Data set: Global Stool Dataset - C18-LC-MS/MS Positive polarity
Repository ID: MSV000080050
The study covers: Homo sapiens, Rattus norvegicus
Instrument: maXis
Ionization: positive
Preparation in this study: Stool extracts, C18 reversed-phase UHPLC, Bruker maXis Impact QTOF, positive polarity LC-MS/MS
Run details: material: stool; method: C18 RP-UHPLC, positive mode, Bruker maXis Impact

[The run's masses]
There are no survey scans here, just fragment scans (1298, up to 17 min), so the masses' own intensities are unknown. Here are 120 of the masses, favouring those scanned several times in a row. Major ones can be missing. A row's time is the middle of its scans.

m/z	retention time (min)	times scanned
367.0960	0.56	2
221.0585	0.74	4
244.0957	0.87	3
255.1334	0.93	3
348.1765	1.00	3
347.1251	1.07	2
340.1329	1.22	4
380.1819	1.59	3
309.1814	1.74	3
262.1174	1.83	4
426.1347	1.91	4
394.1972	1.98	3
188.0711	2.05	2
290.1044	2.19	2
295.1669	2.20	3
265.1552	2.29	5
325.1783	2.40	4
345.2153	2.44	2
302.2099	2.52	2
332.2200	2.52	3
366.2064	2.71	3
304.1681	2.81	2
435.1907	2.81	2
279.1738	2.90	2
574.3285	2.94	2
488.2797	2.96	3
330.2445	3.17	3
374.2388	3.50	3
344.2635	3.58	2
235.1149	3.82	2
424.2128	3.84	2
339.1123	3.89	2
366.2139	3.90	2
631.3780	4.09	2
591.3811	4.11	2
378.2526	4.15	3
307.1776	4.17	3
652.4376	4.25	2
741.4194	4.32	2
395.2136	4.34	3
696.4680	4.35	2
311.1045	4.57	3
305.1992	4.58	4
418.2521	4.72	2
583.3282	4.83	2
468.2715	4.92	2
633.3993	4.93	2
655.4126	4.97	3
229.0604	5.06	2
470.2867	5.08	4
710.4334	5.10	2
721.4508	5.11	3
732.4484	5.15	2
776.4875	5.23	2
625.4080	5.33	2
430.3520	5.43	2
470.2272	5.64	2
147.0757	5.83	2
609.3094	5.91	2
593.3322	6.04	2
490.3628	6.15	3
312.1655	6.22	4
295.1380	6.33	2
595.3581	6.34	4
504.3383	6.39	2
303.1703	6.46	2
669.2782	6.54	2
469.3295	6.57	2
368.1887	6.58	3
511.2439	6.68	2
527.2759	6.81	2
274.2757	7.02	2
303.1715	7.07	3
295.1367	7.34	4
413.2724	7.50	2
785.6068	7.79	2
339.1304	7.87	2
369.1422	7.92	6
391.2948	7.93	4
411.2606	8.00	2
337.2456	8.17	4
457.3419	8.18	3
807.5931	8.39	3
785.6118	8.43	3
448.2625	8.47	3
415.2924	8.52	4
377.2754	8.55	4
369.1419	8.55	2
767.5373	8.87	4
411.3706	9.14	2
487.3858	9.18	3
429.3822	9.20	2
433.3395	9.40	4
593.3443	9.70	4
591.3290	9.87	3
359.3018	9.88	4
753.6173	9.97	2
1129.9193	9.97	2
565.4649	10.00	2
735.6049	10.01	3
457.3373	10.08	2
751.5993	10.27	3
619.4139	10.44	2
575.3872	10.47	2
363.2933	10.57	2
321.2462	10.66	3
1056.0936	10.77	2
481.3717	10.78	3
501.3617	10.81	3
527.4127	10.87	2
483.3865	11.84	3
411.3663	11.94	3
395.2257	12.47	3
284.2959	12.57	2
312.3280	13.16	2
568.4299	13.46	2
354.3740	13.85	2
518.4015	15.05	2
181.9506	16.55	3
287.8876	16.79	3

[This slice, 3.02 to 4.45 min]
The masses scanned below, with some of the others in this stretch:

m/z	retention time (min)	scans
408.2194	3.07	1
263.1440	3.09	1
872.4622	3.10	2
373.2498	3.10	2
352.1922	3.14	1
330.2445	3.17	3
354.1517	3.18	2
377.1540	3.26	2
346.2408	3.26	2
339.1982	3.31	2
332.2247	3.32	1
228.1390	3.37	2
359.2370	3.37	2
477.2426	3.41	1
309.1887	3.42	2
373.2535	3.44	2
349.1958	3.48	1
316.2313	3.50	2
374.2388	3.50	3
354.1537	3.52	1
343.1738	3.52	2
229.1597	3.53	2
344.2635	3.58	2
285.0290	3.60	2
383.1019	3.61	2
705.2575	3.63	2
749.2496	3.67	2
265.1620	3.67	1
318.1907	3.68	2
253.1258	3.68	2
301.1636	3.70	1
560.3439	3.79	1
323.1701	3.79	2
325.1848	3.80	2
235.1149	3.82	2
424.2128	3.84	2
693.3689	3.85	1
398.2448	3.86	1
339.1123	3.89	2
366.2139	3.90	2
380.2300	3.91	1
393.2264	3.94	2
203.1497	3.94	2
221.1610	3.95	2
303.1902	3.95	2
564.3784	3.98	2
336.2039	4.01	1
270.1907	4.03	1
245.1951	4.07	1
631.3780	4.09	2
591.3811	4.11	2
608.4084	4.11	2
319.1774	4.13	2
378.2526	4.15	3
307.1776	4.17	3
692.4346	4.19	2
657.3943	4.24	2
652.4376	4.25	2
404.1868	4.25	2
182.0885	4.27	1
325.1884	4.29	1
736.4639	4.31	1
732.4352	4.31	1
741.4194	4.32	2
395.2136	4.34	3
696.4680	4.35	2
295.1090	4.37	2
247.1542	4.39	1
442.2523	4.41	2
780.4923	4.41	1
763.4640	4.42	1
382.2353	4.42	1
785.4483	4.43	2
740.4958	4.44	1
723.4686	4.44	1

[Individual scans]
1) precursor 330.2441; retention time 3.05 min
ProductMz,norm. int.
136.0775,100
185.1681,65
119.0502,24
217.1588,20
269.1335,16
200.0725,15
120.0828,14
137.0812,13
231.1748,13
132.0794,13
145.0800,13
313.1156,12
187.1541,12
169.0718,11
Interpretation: Best ion formula, uncertain: C21H32NO2+. This scan alone may not settle the call. Some main peaks are unassigned, so the spectrum may be mixed.

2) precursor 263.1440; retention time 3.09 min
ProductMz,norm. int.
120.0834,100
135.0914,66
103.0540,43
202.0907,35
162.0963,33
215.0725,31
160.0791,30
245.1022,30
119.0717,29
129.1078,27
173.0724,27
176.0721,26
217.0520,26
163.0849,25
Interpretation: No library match. Formula: undetermined. By mass alone: 103.0540 C8H7+.

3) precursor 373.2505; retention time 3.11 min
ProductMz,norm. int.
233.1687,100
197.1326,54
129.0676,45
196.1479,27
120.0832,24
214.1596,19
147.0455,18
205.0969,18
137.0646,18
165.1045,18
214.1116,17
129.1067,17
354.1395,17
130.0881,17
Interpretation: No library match. Formula: undetermined.

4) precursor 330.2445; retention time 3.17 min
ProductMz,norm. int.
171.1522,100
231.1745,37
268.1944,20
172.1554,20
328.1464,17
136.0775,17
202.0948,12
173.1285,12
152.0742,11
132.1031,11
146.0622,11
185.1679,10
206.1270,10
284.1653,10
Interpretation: Best ion formula, uncertain: C21H32NO2+. This scan alone may not settle the call. Some main peaks are unassigned, so the spectrum may be mixed.

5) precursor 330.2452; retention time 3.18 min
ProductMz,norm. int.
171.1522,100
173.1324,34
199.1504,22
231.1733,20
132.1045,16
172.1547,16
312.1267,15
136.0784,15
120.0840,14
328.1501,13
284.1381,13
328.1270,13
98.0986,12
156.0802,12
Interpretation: Best ion formula, uncertain: C21H32NO2+. This scan alone may not settle the call. Some main peaks are unassigned, so the spectrum may be mixed.

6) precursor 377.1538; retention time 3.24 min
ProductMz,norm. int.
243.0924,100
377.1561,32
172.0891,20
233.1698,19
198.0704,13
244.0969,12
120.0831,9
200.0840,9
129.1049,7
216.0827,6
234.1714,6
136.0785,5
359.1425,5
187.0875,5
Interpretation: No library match. Candidate ion formulas, none certain: C19H25N2O4S+ 0.28.

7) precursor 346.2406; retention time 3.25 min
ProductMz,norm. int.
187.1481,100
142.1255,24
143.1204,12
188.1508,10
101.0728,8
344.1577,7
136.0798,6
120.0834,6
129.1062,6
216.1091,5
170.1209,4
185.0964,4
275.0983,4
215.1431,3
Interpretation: Best ion formula, uncertain: C21H32NO3+. This scan alone may not settle the call.
Peak assignments:
187.1481 C14H19+

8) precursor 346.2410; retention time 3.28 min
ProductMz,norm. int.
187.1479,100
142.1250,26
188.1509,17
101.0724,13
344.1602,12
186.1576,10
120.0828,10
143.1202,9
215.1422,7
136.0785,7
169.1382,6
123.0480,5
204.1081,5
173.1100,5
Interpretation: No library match. Candidate ion formulas, none certain: C18H36NO3S+ 0.12.

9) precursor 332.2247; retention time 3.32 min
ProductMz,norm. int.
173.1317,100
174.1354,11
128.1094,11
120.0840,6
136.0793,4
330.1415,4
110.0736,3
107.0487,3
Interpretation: Best ion formula, uncertain: C20H30NO3+. This scan alone may not settle the call.
Peak assignments:
173.1317 C13H17+

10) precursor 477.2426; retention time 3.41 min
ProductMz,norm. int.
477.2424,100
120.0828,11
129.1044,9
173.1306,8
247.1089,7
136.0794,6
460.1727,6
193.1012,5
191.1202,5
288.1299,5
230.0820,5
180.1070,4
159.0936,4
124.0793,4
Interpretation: Best ion formula, uncertain: C21H37N2O10+. This ion alone may not settle the call.
Peak assignments:
173.1306 C13H17+
193.1012 C15H13+
230.0820 C13H12NO3+
247.1089 C13H15N2O3+
288.1299 C9H22NO9+
477.2424 C21H37N2O10+ (precursor)

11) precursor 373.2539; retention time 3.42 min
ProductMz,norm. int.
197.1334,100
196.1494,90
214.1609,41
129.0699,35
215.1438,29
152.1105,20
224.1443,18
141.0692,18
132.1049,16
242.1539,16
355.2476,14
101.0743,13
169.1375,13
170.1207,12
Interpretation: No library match. Formula: undetermined. By mass alone: 129.0699 C10H9+.

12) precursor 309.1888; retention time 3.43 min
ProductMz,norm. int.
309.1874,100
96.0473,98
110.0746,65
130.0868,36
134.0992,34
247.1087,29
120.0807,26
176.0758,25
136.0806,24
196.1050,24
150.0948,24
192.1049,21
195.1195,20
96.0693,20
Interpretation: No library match. Formula: undetermined. By mass alone: 130.0868 C6H12NO2+.

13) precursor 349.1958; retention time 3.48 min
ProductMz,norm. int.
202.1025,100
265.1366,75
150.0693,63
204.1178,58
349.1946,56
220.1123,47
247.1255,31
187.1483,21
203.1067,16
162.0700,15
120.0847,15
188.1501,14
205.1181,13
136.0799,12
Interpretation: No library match. Candidate ion formulas, none certain: C19H29N2O2S+ 0.23.

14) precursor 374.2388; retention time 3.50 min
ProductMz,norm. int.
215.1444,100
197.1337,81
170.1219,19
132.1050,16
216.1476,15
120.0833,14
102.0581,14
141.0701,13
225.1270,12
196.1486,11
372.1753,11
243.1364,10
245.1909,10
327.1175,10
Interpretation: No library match. Formula: undetermined. By mass alone: 141.0701 C11H9+.

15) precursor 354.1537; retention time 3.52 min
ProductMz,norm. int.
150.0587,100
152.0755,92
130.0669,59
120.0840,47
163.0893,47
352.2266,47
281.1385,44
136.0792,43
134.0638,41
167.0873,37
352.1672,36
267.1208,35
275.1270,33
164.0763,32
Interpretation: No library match. Formula: undetermined.

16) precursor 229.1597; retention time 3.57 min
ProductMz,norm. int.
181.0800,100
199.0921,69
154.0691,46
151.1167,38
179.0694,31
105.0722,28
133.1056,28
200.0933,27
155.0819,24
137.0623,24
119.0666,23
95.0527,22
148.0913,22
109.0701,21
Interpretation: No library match. Formula: undetermined.

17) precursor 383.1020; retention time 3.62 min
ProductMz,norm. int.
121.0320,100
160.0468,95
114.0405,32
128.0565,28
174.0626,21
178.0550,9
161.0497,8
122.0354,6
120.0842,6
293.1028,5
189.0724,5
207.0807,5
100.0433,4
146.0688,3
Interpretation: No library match. Candidate ion formulas, none certain: C18H18F3N2O2S+ 0.23.

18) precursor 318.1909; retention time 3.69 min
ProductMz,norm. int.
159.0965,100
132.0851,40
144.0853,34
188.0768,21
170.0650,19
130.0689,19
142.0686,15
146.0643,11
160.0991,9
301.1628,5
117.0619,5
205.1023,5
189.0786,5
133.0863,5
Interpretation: Best ion formula, uncertain: C15H28NO6+. The call may need more than this one scan. Some main peaks are unassigned, so the spectrum may be mixed.

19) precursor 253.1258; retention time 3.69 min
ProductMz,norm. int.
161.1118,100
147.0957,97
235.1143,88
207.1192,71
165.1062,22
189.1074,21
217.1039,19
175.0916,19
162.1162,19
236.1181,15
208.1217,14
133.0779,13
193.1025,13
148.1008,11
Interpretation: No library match. Formula: undetermined. Losses from the precursor: H2O to 235.1143, 2 H2O to 217.1039, CH2O2 to 207.1192.

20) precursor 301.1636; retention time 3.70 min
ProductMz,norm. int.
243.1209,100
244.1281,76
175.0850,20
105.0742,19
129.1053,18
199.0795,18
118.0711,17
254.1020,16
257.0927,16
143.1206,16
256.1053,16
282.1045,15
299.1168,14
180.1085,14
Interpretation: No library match. Formula: undetermined. Losses from the precursor: C2H7N to 256.1053.

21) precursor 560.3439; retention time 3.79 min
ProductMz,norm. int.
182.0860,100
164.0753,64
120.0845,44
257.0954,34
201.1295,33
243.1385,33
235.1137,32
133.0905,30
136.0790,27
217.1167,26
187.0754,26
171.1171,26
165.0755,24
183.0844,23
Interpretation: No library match. Formula: undetermined. By mass alone: 171.1171 C13H15+.

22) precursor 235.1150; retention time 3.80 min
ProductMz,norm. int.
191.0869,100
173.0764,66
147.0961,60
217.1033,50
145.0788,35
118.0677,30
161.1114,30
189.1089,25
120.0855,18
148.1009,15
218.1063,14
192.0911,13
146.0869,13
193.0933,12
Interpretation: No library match. Formula: undetermined. Losses from the precursor: H2O to 217.1033, CH2O2 to 189.1089.

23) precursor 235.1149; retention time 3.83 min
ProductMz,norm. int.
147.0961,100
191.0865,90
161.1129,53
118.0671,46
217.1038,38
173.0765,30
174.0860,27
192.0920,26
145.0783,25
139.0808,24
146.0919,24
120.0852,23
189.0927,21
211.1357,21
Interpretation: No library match. Formula: undetermined. Losses from the precursor: H2O to 217.1038.

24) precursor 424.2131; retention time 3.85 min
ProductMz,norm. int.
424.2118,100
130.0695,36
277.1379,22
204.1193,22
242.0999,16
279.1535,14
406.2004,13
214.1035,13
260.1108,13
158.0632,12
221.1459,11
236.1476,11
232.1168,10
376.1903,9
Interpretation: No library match. Formula: undetermined. Losses from the precursor: H2O to 406.2004.

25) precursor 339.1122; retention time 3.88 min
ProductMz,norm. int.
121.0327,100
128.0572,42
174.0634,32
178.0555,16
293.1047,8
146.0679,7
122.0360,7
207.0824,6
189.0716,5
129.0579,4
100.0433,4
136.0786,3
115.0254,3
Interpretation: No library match. Candidate ion formulas, none certain: C14H19N4O4S+ 0.43; C10H25N2NaO5PS+ 0.09.

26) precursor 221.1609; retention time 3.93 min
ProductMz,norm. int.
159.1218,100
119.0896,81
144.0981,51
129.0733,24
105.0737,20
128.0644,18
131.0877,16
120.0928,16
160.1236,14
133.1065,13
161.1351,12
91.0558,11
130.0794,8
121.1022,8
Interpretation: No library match. Formula: undetermined.

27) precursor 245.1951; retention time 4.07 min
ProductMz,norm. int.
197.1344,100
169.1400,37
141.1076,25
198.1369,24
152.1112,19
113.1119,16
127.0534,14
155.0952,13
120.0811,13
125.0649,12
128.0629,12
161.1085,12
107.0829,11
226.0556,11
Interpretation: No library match. Formula: undetermined.

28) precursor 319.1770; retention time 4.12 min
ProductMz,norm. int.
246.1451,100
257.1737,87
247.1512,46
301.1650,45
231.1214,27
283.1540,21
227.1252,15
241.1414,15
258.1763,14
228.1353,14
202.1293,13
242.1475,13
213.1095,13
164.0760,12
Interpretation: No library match. Formula: undetermined. Losses from the precursor: H2O to 301.1650, 2 H2O to 283.1540.

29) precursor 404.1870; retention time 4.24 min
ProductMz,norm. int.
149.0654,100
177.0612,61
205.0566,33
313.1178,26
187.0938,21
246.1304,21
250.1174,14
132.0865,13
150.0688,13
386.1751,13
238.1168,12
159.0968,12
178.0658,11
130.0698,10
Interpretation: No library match. Formula: undetermined. Losses from the precursor: H2O to 386.1751.

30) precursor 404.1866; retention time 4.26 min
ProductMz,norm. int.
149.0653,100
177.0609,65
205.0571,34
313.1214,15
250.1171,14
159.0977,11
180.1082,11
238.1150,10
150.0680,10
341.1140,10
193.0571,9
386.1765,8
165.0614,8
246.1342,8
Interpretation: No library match. Formula: undetermined. Losses from the precursor: C3H9NO2 to 313.1214.

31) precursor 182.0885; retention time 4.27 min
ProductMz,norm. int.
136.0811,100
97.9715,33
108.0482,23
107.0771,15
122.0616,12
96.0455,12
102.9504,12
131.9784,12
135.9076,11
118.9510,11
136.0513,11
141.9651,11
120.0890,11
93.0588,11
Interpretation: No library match. Formula: undetermined.

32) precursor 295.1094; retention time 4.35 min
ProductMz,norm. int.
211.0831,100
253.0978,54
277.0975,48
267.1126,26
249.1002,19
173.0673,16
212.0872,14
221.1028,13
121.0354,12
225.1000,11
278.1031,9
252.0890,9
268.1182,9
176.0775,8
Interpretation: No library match. Formula: undetermined. Losses from the precursor: H2O to 277.0975, CO to 267.1126, C2H2O to 253.0978.

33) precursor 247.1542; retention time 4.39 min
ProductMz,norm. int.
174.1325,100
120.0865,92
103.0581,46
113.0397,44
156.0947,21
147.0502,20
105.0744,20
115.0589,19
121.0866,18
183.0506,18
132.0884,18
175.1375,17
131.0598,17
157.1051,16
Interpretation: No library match. Formula: undetermined. By mass alone: 131.0598 C8H7N2+.

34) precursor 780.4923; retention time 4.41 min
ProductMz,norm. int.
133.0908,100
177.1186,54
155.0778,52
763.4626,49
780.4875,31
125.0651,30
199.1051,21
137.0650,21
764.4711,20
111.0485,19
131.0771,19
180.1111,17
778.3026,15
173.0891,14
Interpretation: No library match. Formula: undetermined. Losses from the precursor: NH3 to 763.4626.

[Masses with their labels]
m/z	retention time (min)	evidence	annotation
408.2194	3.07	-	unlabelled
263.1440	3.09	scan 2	unlabelled
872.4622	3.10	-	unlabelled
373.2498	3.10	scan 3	unlabelled
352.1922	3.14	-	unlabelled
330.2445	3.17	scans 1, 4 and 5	tentatively C21H32NO2+ (the spectrum may be mixed)
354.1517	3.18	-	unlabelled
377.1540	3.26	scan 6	unlabelled
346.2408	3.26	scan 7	tentatively C21H32NO3+
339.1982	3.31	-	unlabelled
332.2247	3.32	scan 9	tentatively C20H30NO3+
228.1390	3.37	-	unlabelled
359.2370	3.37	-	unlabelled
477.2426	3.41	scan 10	tentatively C21H37N2O10+
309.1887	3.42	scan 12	unlabelled
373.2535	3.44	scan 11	unlabelled
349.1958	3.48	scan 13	unlabelled
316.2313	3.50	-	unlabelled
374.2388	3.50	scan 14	unlabelled
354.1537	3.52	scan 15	unlabelled
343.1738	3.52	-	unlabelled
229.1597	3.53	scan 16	unlabelled
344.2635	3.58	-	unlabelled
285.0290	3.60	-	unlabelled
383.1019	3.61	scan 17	unlabelled
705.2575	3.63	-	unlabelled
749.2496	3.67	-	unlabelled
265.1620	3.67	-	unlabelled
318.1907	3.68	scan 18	tentatively C15H28NO6+ (the spectrum may be mixed)
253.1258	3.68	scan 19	unlabelled
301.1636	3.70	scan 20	unlabelled
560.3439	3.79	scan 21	unlabelled
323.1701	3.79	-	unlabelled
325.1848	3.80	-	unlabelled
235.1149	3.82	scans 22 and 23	unlabelled
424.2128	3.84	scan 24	unlabelled
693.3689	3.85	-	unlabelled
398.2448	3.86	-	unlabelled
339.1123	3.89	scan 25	unlabelled
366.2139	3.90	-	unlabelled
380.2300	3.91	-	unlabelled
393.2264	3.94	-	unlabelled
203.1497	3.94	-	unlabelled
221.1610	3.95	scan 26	unlabelled
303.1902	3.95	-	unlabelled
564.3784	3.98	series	likely a PEG-type polymer or detergent, in a series 44.026 Da apart in neutral mass
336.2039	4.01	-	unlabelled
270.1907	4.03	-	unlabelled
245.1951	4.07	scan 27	unlabelled
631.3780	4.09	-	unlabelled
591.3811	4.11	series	likely a PEG-type polymer or detergent, in a series 44.026 Da apart in neutral mass
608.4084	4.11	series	likely a PEG-type polymer or detergent, in a series 44.026 Da apart in neutral mass
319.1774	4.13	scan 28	unlabelled
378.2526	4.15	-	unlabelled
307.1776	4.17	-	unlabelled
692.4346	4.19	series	likely a PEG-type polymer or detergent, in a series 44.026 Da apart in neutral mass
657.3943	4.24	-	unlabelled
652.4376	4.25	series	likely a PEG-type polymer or detergent, in a series 44.026 Da apart in neutral mass
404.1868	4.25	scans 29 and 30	unlabelled
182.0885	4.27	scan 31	unlabelled
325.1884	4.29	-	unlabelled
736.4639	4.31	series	likely a PEG-type polymer or detergent, in a series 44.026 Da apart in neutral mass
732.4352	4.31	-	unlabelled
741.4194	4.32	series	likely a PEG-type polymer or detergent, in a series 44.026 Da apart in neutral mass
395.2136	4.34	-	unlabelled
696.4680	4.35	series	likely a PEG-type polymer or detergent, in a series 44.026 Da apart in neutral mass
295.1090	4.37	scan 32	unlabelled
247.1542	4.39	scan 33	unlabelled
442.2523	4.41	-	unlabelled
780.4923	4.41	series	likely a PEG-type polymer or detergent, in a series 44.026 Da apart in neutral mass
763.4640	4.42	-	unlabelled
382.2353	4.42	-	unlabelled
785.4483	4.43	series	likely a PEG-type polymer or detergent, in a series 44.026 Da apart in neutral mass
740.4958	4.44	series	likely a PEG-type polymer or detergent, in a series 44.026 Da apart in neutral mass
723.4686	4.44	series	likely a PEG-type polymer or detergent, in a series 44.026 Da apart in neutral mass